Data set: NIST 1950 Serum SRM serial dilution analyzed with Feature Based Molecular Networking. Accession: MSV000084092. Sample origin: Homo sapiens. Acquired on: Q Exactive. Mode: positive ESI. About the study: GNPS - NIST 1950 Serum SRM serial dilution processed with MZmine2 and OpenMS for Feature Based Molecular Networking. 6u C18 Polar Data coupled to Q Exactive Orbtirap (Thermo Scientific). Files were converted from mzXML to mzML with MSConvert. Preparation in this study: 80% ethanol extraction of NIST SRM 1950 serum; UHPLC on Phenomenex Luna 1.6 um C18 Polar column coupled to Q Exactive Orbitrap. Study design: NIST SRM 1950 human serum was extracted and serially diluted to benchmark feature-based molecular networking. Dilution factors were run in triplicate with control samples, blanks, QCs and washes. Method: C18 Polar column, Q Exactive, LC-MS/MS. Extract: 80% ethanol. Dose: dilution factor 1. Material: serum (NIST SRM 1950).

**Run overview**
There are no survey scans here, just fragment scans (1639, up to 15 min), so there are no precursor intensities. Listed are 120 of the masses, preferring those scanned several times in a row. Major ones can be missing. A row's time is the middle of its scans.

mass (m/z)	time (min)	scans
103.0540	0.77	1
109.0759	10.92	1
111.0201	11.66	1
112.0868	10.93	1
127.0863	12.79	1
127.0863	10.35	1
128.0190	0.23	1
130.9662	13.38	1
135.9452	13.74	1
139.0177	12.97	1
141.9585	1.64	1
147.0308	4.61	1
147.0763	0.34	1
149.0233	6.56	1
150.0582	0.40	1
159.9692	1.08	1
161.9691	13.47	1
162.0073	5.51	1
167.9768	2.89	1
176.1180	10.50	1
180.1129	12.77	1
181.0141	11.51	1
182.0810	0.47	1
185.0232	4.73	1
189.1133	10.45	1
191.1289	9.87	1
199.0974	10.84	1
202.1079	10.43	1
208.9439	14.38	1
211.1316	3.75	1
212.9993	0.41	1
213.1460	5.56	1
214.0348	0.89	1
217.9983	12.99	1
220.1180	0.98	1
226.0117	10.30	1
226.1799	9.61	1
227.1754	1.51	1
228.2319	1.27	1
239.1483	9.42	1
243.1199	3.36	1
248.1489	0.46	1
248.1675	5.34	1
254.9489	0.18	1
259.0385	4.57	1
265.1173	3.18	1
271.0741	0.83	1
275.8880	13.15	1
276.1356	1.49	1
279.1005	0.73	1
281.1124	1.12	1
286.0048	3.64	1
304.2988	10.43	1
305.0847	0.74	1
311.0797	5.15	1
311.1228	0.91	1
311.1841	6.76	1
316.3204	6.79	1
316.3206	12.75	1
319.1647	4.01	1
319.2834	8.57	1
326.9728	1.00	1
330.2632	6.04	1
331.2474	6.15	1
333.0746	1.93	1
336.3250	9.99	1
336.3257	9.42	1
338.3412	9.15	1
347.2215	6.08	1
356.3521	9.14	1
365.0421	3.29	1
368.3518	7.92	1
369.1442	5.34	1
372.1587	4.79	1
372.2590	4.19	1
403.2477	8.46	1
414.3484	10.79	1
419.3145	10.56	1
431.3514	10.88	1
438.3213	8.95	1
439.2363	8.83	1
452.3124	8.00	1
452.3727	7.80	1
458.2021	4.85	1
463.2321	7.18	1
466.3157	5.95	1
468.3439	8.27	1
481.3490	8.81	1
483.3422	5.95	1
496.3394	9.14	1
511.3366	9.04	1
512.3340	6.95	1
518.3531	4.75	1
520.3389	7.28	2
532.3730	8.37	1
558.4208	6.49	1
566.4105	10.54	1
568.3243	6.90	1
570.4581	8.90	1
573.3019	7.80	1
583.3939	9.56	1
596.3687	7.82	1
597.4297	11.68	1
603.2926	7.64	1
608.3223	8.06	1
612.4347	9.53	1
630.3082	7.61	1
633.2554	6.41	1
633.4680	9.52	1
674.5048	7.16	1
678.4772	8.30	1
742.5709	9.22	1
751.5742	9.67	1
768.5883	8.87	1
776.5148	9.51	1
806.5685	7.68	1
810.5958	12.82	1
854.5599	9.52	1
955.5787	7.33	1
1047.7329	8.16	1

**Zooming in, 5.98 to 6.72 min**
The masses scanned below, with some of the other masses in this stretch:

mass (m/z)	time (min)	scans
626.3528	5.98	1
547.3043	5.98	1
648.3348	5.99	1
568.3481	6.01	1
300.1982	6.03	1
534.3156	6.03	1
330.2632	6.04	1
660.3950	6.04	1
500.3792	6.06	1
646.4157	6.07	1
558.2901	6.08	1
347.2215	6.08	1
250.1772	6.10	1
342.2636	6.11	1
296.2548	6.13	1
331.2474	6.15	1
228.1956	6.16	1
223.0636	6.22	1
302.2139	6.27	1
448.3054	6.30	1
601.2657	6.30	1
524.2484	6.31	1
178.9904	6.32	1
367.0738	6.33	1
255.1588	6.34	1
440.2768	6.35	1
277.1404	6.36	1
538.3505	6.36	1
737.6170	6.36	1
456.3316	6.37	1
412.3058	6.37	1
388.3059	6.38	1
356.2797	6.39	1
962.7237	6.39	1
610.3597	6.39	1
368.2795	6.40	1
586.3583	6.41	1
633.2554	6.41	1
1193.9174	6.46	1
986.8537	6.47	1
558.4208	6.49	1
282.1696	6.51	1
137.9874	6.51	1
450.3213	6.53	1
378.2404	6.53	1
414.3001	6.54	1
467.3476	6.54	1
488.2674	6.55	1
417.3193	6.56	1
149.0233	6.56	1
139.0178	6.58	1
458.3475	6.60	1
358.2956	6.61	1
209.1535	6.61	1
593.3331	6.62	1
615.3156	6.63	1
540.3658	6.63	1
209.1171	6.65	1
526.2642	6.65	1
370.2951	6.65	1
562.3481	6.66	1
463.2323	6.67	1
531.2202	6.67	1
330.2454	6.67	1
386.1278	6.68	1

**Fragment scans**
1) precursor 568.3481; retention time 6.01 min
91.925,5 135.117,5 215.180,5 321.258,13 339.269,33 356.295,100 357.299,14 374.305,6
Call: C30H50NO9+; most likely C30H49NO9 as [M+H]+. No structure assigned. (p = 0.92).
Peak formulas, by exact mass:
  374.305 C24H40NO2+
  356.295 C24H38NO+
  339.269 C24H35O+
  215.180 C16H23+
  135.117 C10H15+
Possible structures for C30H49NO9 [M+H]+ (probability):
  CC(CCC(N)=O)C1CCC2C3CCC4CC(OC5OC(C(=O)O)C(O)C(O)C5O)CCC4(C)C3CC(O)C12C (in silico) 0.20
  none of these 0.80

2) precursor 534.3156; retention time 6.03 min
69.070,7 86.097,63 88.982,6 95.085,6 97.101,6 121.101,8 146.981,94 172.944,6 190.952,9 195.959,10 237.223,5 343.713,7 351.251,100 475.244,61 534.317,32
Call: A weak lead: LPC 16:0;O, C24H50NO8P, [M+Na]+. (p = 0.90).
Peak formulas, by exact mass:
  534.317 C24H50NNaO8P+ (precursor)
  475.244 C21H41NaO8P+ (C3H9N lost)
  351.251 C19H36NaO4+
  146.981 C2H5NaO4P+
  121.101 C9H13+
  97.101 C7H13+
  95.085 C7H11+
  86.097 C5H12N+
  69.070 C5H9+

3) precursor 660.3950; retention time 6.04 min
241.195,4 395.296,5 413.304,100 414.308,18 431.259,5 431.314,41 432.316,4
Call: C33H58NO12+; most likely C33H54O12 as [M+NH4]+. No structure assigned. Some main peaks are unassigned, so the spectrum may be mixed.

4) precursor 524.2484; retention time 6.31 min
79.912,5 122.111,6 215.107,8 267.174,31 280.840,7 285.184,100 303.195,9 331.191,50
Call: C26H38NO10+; most likely C26H34O10 as [M+NH4]+. No structure assigned. (p = 0.86).
Peak formulas, by exact mass:
  331.191 C20H27O4+
  303.195 C19H27O3+
  285.184 C19H25O2+
  267.174 C19H23O+
  215.107 C14H15O2+

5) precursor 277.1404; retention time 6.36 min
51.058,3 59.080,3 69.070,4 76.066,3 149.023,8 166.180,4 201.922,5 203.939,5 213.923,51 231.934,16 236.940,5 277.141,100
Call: Composition C14H22NaO4+; not identified further. This ion alone may not settle the call.

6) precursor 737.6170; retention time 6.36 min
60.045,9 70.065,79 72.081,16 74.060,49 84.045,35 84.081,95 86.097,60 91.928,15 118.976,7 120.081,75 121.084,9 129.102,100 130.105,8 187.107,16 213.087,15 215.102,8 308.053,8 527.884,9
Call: By mass alone: 129.102 C6H13N2O+, 120.081 C8H10N+, 86.097 C5H12N+, 84.081 C5H10N+, 84.045 C4H6NO+, 74.060 C3H8NO+, 72.081 C4H10N+, 70.065 C4H8N+, 60.045 C2H6NO+. Possible markers: 120.081 (phenylalanine immonium), 86.097 (leucine or isoleucine immonium), 84.081 (lysine or pipecolate immonium). Tentative formulas, best first: C40H86N2O7P+ 0.17. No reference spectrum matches.

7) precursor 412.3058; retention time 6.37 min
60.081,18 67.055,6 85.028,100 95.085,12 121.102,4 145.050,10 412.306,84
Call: acylcarnitine; CAR 16:2;O; C23H41NO5; [M+H]+.
Peak formulas, by exact mass:
  412.306 C23H42NO5+ (precursor)
  145.050 C6H9O4+
  121.102 C9H13+
  95.085 C7H11+
  85.028 C4H5O2+
  67.055 C5H7+
  60.081 C3H10N+

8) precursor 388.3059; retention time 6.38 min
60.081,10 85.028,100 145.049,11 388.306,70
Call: [M+H]+ of CAR 14:0;O, C21H41NO5 (rule-based lipid annotation).
Peak formulas, by exact mass:
  388.306 C21H42NO5+ (precursor)
  145.049 C6H9O4+
  85.028 C4H5O2+
  60.081 C3H10N+

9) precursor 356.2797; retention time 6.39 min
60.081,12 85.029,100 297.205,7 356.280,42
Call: Fragments are those of a acylcarnitine. Mass fits CAR 13:1, C20H37NO4, as [M+H]+. Double-bond position and branching are not determined.
Peak formulas, by exact mass:
  356.280 C20H38NO4+ (precursor)
  297.205 C17H29O4+ (C3H9N lost)
  85.029 C4H5O2+
  60.081 C3H10N+

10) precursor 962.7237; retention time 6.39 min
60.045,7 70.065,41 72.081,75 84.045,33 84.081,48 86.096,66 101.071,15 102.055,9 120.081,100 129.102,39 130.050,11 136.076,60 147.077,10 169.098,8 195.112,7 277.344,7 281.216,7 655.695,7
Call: By mass alone: 136.076 C8H10NO+, 130.050 C5H8NO3+, 129.102 C6H13N2O+, 120.081 C8H10N+, 102.055 C4H8NO2+, 101.071 C4H9N2O+, 86.096 C5H12N+, 84.081 C5H10N+, 84.045 C4H6NO+, 72.081 C4H10N+, 70.065 C4H8N+. Possible markers: 136.076 (tyrosine immonium), 120.081 (phenylalanine immonium), 86.096 (leucine or isoleucine immonium). No formula scored well. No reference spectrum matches.

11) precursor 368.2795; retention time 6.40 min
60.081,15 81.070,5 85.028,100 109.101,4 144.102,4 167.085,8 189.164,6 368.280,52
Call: Composition C21H38NO4+; not identified further. (p = 1.00).
Peak formulas, by exact mass:
  368.280 C21H38NO4+ (precursor)
  189.164 C14H21+
  167.085 C13H11+
  144.102 C7H14NO2+
  109.101 C8H13+
  85.028 C4H5O2+
  81.070 C6H9+
  60.081 C3H10N+

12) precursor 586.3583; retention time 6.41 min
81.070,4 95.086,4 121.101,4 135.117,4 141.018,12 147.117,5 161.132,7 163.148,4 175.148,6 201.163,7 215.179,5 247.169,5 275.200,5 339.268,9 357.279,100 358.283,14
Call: C30H52NO10+; most likely C30H48O10 as [M+NH4]+. No structure assigned. (p = 0.99). Likely class: Steroids and steroid derivatives.
Peak formulas, by exact mass:
  357.279 C24H37O2+
  275.200 C18H27O2+
  247.169 C16H23O2+
  215.179 C16H23+
  201.163 C15H21+
  175.148 C13H19+
  163.148 C12H19+
  161.132 C12H17+
  147.117 C11H15+
  141.018 C6H5O4+
  135.117 C10H15+
  121.101 C9H13+
  95.086 C7H11+
  81.070 C6H9+
Possible structures for C30H48O10 [M+NH4]+ (probability):
  CC(CCC(=O)O)C1CCC2C3C(O)CC4CC(OC5OC(C(=O)O)C(O)C(O)C5O)CCC4(C)C3CCC12C 0.14
  chenodeoxycholoyl-24-O-(beta-glucuronate), CC(CCC(=O)OC1OC(C(=O)O)C(O)C(O)C1O)C1CCC2C3C(O)CC4CC(O)CCC4(C)C3CCC12C 0.11
  hyodeoxycholate 6-O-(beta-glucuronate), CC(CCC(=O)O)C1CCC2C3CC(OC4OC(C(=O)O)C(O)C(O)C4O)C4CC(O)CCC4(C)C3CCC12C 0.06
  deoxycholic acid 3-glucuronide, CC(CCC(=O)O)C1CCC2C3CCC4CC(OC5OC(C(=O)O)C(O)C(O)C5O)CCC4(C)C3CC(O)C12C 0.05
  none of these 0.64

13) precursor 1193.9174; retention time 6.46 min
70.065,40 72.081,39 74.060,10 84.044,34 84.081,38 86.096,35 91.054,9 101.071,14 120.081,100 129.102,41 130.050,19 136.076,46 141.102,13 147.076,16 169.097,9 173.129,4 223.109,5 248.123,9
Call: By mass alone: 169.097 C8H13N2O2+, 147.076 C5H11N2O3+, 141.102 C7H13N2O+, 136.076 C8H10NO+, 130.050 C5H8NO3+, 129.102 C6H13N2O+, 120.081 C8H10N+, 101.071 C4H9N2O+, 91.054 C7H7+, 86.096 C5H12N+, 84.081 C5H10N+, 84.044 C4H6NO+, 74.060 C3H8NO+, 72.081 C4H10N+, 70.065 C4H8N+. Possible markers: 136.076 (tyrosine immonium), 120.081 (phenylalanine immonium), 86.096 (leucine or isoleucine immonium). No formula scored well. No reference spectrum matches.

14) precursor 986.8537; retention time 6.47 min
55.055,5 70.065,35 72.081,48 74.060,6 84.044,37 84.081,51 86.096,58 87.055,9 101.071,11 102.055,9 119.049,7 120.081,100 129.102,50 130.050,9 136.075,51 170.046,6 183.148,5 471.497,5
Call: By mass alone: 136.075 C8H10NO+, 130.050 C5H8NO3+, 129.102 C6H13N2O+, 120.081 C8H10N+, 102.055 C4H8NO2+, 101.071 C4H9N2O+, 87.055 C3H7N2O+, 86.096 C5H12N+, 84.081 C5H10N+, 84.044 C4H6NO+, 74.060 C3H8NO+, 72.081 C4H10N+, 70.065 C4H8N+, 55.055 C4H7+. Possible markers: 136.075 (tyrosine immonium), 120.081 (phenylalanine immonium), 86.096 (leucine or isoleucine immonium). No formula scored well. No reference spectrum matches.

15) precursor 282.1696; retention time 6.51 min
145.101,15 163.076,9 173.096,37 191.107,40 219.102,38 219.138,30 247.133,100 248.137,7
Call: Composition C15H24NO4+; not identified further. (p = 1.00).
Peak formulas, by exact mass:
  247.133 C15H19O3+ (H2O + NH3 lost)
  219.138 C14H19O2+ (CH5NO2 lost)
  219.102 C13H15O3+
  191.107 C12H15O2+ (C3H9NO2 lost)
  173.096 C12H13O+
  163.076 C10H11O2+
  145.101 C11H13+

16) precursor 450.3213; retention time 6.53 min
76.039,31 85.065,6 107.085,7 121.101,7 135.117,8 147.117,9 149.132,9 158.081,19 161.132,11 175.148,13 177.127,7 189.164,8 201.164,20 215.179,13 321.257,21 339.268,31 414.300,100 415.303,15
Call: C26H43NO5, seen as [M+H]+. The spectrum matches Glycoursodeoxycholic acid, C12(C)CCC(O)CC1CC(O)C1C2CCC2(C)C(C(C)CCC(=O)NCC(=O)O)CCC12 (MSI level 2). No standard was run, so an isomer is possible.
Peak formulas, by exact mass:
  414.300 C26H40NO3+ (2 H2O lost)
  339.268 C24H35O+
  321.257 C24H33+
  215.179 C16H23+
  201.164 C15H21+
  189.164 C14H21+
  177.127 C12H17O+
  175.148 C13H19+
  161.132 C12H17+
  158.081 C7H12NO3+
  149.132 C11H17+
  147.117 C11H15+
  135.117 C10H15+
  121.101 C9H13+
  107.085 C8H11+
  85.065 C5H9O+
  76.039 C2H6NO2+

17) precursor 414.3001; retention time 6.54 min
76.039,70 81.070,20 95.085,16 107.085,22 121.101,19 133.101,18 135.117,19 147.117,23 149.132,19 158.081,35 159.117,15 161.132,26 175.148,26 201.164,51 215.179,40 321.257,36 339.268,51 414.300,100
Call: Elutes with scan 16, and together they fit one molecule, C26H43NO5, as [M+H]+ there and [M+H-2H2O]+ here. That would make the ion C26H40NO3+.
Peak formulas, by exact mass:
  414.300 C26H40NO3+ (precursor)
  339.268 C24H35O+ (C2H5NO2 lost)
  321.257 C24H33+ (C2H7NO3 lost)
  215.179 C16H23+
  201.164 C15H21+
  175.148 C13H19+
  161.132 C12H17+
  159.117 C12H15+
  158.081 C7H12NO3+
  149.132 C11H17+
  147.117 C11H15+
  135.117 C10H15+
  133.101 C10H13+
  121.101 C9H13+
  107.085 C8H11+
  95.085 C7H11+
  81.070 C6H9+
  76.039 C2H6NO2+

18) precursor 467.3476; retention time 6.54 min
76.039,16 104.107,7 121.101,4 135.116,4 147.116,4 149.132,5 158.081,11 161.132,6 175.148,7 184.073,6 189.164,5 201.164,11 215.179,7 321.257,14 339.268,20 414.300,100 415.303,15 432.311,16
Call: Comes out with scan 16, and together they fit one molecule, C26H43NO5, as [M+H]+ there and [M+NH4]+ here. Level 3: C26H43NO5 | [M+NH4]+ | Glycoursodeoxycholic acid or isomer | CC(CCC(=O)NCC(=O)O)C1CCC2C3C(O)CC4CC(O)CCC4(C)C3CCC12C.
Peak formulas, by exact mass:
  432.311 C26H42NO4+ (H2O + NH3 lost)
  414.300 C26H40NO3+ (2 H2O + NH3 lost)
  339.268 C24H35O+
  321.257 C24H33+
  215.179 C16H23+
  201.164 C15H21+
  189.164 C14H21+
  175.148 C13H19+
  161.132 C12H17+
  158.081 C7H12NO3+
  149.132 C11H17+
  147.116 C11H15+
  76.039 C2H6NO2+

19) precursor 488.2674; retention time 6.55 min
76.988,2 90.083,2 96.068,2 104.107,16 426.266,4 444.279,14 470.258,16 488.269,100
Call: Precursor loses H2O to 470.258, CO2 to 444.279. By mass alone: 104.107 C5H14NO+. Possible markers: 104.107 (choline). Tentative formulas, best first: C27H39ClN3O3+ 0.12. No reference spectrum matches.

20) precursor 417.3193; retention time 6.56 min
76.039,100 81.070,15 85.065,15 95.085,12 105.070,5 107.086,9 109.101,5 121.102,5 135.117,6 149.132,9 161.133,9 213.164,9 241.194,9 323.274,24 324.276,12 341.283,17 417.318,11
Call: By mass alone: 161.133 C12H17+, 149.132 C11H17+, 135.117 C10H15+, 107.086 C8H11+, 95.085 C7H11+, 85.065 C5H9O+, 81.070 C6H9+, 76.039 C2H6NO2+. No formula scored well. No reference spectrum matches.

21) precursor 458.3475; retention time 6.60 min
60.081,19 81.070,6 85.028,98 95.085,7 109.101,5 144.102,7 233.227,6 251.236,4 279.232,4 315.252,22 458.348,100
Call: acylcarnitine; CAR 18:1;O2; C25H47NO6; [M+H]+. Only the carbons, unsaturation and extra oxygens of the chain are known.
Peak formulas, by exact mass:
  458.348 C25H48NO6+ (precursor)
  315.252 C18H35O4+
  279.232 C18H31O2+
  251.236 C17H31O+
  233.227 C17H29+
  144.102 C7H14NO2+
  109.101 C8H13+
  95.085 C7H11+
  85.028 C4H5O2+
  81.070 C6H9+
  60.081 C3H10N+

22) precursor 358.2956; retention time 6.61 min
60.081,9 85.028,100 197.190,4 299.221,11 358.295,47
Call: CAR 13:0, C20H39NO4, [M+H]+; acylcarnitine by its class-specific fragments. Branching and the place of the chain on the backbone are not determined.
Peak formulas, by exact mass:
  358.295 C20H40NO4+ (precursor)
  299.221 C17H31O4+ (C3H9N lost)
  197.190 C13H25O+
  85.028 C4H5O2+
  60.081 C3H10N+

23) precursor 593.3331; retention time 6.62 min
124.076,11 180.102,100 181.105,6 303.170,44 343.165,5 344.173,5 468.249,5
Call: [M+H]+ of C33H44N4O6, probably Urobilinogen, CCC1=C(C)C(Cc2[nH]c(Cc3[nH]c(CC4NC(=O)C(C)=C4CC)c(C)c3CCC(=O)O)c(CCC(=O)O)c2C)NC1=O. (p = 0.70).
Peak formulas, by exact mass:
  468.249 C26H34N3O5+
  343.165 C19H23N2O4+
  303.170 C17H23N2O3+
  180.102 C10H14NO2+
  124.076 C7H10NO+
Possible structures for C33H44N4O6 [M+H]+ (probability):
  Urobilinogen, CCC1=C(C)C(Cc2[nH]c(Cc3[nH]c(CC4NC(=O)C(C)=C4CC)c(C)c3CCC(=O)O)c(CCC(=O)O)c2C)NC1=O 0.70
  CCC1=C(C)C(Cc2[nH]c(Cc3[nH]c(CC4NC(=O)C(CC)=C4C)c(C)c3CCC(=O)O)c(CCC(=O)O)c2C)NC1=O 0.06
  none of these 0.24

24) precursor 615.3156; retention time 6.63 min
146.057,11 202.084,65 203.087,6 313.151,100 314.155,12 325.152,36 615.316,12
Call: Comes out with scan 23, and the two masses fit one molecule, C33H44N4O6, as [M+H]+ there and [M+Na]+ here. [M+Na]+ of C33H44N4O6, probably Urobilinogen, CCC1=C(C)C(Cc2[nH]c(Cc3[nH]c(CC4NC(=O)C(C)=C4CC)c(C)c3CCC(=O)O)c(CCC(=O)O)c2C)NC1=O. (p = 0.73). Likely class: Tetrapyrroles and derivatives.
Peak formulas, by exact mass:
  615.316 C33H44N4NaO6+ (precursor)
  325.152 C17H22N2NaO3+
  202.084 C10H13NNaO2+
  146.057 C7H9NNaO+
Possible structures for C33H44N4O6 [M+Na]+ (probability):
  Urobilinogen, CCC1=C(C)C(Cc2[nH]c(Cc3[nH]c(CC4NC(=O)C(C)=C4CC)c(C)c3CCC(=O)O)c(CCC(=O)O)c2C)NC1=O 0.73
  CCC1=C(C)C(Cc2[nH]c(Cc3[nH]c(CC4NC(=O)C(CC)=C4C)c(C)c3CCC(=O)O)c(CCC(=O)O)c2C)NC1=O 0.08
  none of these 0.19

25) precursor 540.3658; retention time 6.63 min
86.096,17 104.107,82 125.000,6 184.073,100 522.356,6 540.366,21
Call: C26H55NO8P+; most likely C26H54NO8P as [M+H]+. No structure assigned. (p = 0.94).
Peak formulas, by exact mass:
  540.366 C26H55NO8P+ (precursor)
  522.356 C26H53NO7P+ (H2O lost)
  184.073 C5H15NO4P+
  125.000 C2H6O4P+
  104.107 C5H14NO+
  86.096 C5H12N+

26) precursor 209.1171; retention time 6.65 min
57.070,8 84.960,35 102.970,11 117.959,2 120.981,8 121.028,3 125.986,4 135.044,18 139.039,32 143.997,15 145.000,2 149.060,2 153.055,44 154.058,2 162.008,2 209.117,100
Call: Composition C12H17O3+; not identified further. (p = 1.00).
Peak formulas, by exact mass:
  209.117 C12H17O3+ (precursor)
  153.055 C8H9O3+ (C4H8 lost)
  149.060 C9H9O2+ (C3H8O lost)
  139.039 C7H7O3+ (C5H10 lost)
  135.044 C8H7O2+ (C4H10O lost)
  121.028 C7H5O2+ (C5H12O lost)
  57.070 C4H9+
Possible structures for C12H16O3 [M+H]+ (probability):
  1-(2,4-dihydroxyphenyl)-3-methylpentan-1-one, CCC(C)CC(=O)c1ccc(O)cc1O 0.10
  1-(2,4-dihydroxyphenyl)-3,3-dimethylbutan-1-one, CC(C)(C)CC(=O)c1ccc(O)cc1O 0.03
  none of these 0.87

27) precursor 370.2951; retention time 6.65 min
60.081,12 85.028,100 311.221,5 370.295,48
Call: [M+H]+ of CAR 14:1, C21H39NO4 (rule-based lipid annotation). Double-bond position and branching are not determined.
Peak formulas, by exact mass:
  370.295 C21H40NO4+ (precursor)
  311.221 C18H31O4+ (C3H9N lost)
  85.028 C4H5O2+
  60.081 C3H10N+

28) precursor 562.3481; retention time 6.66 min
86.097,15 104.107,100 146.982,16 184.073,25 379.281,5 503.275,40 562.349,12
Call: Comes out with scan 25, and together they fit one molecule, C26H54NO8P, as [M+H]+ there and [M+Na]+ here. A weak lead: LPC 18:0;O, C26H54NO8P, [M+Na]+. (p = 0.88).
Peak formulas, by exact mass:
  562.349 C26H54NNaO8P+ (precursor)
  503.275 C23H45NaO8P+ (C3H9N lost)
  379.281 C21H40NaO4+
  146.982 C2H5NaO4P+
  104.107 C5H14NO+
  86.097 C5H12N+

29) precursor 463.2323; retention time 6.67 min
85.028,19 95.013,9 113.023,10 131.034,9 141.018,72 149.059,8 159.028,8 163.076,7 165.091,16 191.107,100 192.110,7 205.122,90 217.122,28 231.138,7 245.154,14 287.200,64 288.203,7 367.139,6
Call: Composition C25H35O8+; not identified further. (p = 0.98).
Peak formulas, by exact mass:
  367.139 C18H23O8+ (C7H12 lost)
  287.200 C19H27O2+
  245.154 C16H21O2+
  231.138 C15H19O2+
  217.122 C14H17O2+
  205.122 C13H17O2+
  191.107 C12H15O2+
  165.091 C10H13O2+
  163.076 C10H11O2+
  159.028 C6H7O5+
  149.059 C9H9O2+
  141.018 C6H5O4+
  131.034 C5H7O4+
  113.023 C5H5O3+
  95.013 C5H3O2+
  85.028 C4H5O2+

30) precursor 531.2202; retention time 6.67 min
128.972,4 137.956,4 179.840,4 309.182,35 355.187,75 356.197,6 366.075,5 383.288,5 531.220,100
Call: C26H36NaO10+; most likely C26H36O10 as [M+Na]+. No structure assigned. (p = 0.87).
Peak formulas, by exact mass:
  531.220 C26H36NaO10+ (precursor)
  355.187 C20H28NaO4+
  309.182 C19H26NaO2+

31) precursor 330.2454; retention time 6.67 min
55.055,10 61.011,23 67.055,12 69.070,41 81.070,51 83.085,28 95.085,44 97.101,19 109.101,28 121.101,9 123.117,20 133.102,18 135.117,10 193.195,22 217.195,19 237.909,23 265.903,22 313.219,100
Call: Precursor loses NH3 to 313.219. Tentative formulas, best first: C18H36NO2S+ 0.56. If right, neutral C18H35NO2S, [M+H]+. Assuming C18H36NO2S+: fragment formulas: 313.219 C18H33O2S+, 217.195 C16H25+, 193.195 C14H25+, 135.117 C10H15+, 133.102 C10H13+, 123.117 C9H15+, 121.101 C9H13+, 109.101 C8H13+, 97.101 C7H13+, 95.085 C7H11+, 83.085 C6H11+, 81.070 C6H9+, 69.070 C5H9+, 67.055 C5H7+, 61.011 C2H5S+, 55.055 C4H7+. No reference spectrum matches.

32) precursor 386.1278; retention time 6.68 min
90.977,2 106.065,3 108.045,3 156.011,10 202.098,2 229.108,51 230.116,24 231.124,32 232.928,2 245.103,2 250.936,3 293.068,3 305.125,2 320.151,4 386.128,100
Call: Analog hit: Sulfapyrazole | Cc1cc(NS(=O)(=O)c2ccc(N)cc2)n(-c2ccccc2)n1 | [M+H]+ | delta +57.0215 | +C2H3NO. Likely C18H19N5O3S, observed as [M+H]+. The scaffold is a hypothesis.
Peak formulas, by exact mass:
  386.128 C18H20N5O3S+ (precursor)
  231.124 C12H15N4O+
  230.116 C12H14N4O+•
  229.108 C12H13N4O+
  202.098 C11H12N3O+
  156.011 C6H6NO2S+
  108.045 C6H6NO+
  106.065 C7H8N+

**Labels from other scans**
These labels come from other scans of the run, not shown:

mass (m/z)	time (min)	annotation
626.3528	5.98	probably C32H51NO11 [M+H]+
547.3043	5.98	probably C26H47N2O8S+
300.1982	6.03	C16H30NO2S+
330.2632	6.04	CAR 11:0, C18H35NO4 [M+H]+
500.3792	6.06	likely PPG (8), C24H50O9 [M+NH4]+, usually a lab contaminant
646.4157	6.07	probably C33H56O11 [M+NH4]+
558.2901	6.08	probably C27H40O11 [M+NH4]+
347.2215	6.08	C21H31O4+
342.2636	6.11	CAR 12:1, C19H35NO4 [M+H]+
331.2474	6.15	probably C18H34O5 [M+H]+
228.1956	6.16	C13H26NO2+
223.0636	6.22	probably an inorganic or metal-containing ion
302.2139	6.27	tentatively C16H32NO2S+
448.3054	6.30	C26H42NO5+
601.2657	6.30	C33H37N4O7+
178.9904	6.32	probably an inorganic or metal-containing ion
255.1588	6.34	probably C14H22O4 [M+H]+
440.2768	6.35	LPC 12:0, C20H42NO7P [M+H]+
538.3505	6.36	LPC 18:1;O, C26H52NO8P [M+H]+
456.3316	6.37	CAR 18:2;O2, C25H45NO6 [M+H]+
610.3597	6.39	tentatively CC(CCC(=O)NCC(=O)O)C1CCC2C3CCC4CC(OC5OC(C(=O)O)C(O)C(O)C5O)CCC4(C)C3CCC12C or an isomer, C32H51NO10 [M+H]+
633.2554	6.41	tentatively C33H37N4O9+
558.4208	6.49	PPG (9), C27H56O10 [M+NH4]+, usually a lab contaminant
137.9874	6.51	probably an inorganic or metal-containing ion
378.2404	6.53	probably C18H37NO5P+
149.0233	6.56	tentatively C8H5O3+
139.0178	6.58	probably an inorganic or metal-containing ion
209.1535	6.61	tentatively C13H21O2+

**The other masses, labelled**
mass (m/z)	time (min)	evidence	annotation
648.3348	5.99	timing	probably [M+Na]+ of the molecule that gives 626.3528 (C32H51NO11)
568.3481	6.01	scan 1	probably C30H49NO9 [M+H]+
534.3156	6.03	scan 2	tentatively LPC 16:0;O, C24H50NO8P [M+Na]+
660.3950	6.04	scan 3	probably C33H54O12 [M+NH4]+ (the spectrum may be mixed)
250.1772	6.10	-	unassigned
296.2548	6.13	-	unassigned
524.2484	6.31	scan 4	probably C26H34O10 [M+NH4]+
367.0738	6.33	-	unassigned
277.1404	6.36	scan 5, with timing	probably [M+Na]+ of the molecule that gives 255.1588 (C14H22O4)
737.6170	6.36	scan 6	unassigned
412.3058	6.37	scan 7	CAR 16:2;O, C23H41NO5 [M+H]+
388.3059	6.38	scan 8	CAR 14:0;O, C21H41NO5 [M+H]+
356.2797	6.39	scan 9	CAR 13:1, C20H37NO4 [M+H]+
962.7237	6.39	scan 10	unassigned
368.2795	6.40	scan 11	C21H38NO4+
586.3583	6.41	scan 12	probably C30H48O10 [M+NH4]+
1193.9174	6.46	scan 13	unassigned
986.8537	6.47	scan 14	unassigned
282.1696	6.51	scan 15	C15H24NO4+
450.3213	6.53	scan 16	putatively Glycoursodeoxycholic acid, C26H43NO5 [M+H]+
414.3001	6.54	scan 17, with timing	probably [M+H-2H2O]+ of the molecule that gives 450.3213 (putatively Glycoursodeoxycholic acid)
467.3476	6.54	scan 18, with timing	probably [M+NH4]+ of the molecule that gives 450.3213 (putatively Glycoursodeoxycholic acid)
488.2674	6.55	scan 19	unassigned
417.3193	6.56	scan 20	unassigned
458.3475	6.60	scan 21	CAR 18:1;O2, C25H47NO6 [M+H]+
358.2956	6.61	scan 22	CAR 13:0, C20H39NO4 [M+H]+
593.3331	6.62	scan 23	likely Urobilinogen, C33H44N4O6 [M+H]+
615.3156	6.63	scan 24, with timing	probably [M+Na]+ of the molecule that gives 593.3331 (likely Urobilinogen)
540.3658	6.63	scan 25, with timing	probably [M+H]+ of the molecule that gives 562.3481 (tentatively LPC 18:0;O)
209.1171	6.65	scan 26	C12H17O3+
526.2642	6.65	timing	probably [M+NH4]+ of the molecule that gives 531.2202 (C26H36O10)
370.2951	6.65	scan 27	CAR 14:1, C21H39NO4 [M+H]+
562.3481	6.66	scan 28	tentatively LPC 18:0;O, C26H54NO8P [M+Na]+
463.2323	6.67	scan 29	C25H35O8+
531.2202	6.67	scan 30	probably C26H36O10 [M+Na]+
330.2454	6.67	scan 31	unassigned
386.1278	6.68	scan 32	probably C18H19N5O3S [M+H]+

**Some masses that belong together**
- At 5.98 min, 2 masses probably come from one molecule, C32H51NO11: 626.3528 [M+H]+ and 648.3348 [M+Na]+.
- At 6.34 min, 2 masses probably come from one molecule, C14H22O4: 255.1588 [M+H]+ and 277.1404 [M+Na]+.
- At 6.53 min, 3 masses probably come from one molecule, putatively Glycoursodeoxycholic acid (C26H43NO5): 450.3213 [M+H]+, 467.3476 [M+NH4]+ and 414.3001 [M+H-2H2O]+.
- At 6.62 min, 2 masses probably come from one molecule, likely Urobilinogen (C33H44N4O6): 593.3331 [M+H]+ and 615.3156 [M+Na]+.
- At 6.66 min, 2 masses probably come from one molecule, tentatively LPC 18:0;O (C26H54NO8P): 562.3481 [M+Na]+ and 540.3658 [M+H]+.
- At 6.67 min, 2 masses probably come from one molecule, C26H36O10: 531.2202 [M+Na]+ and 526.2642 [M+NH4]+.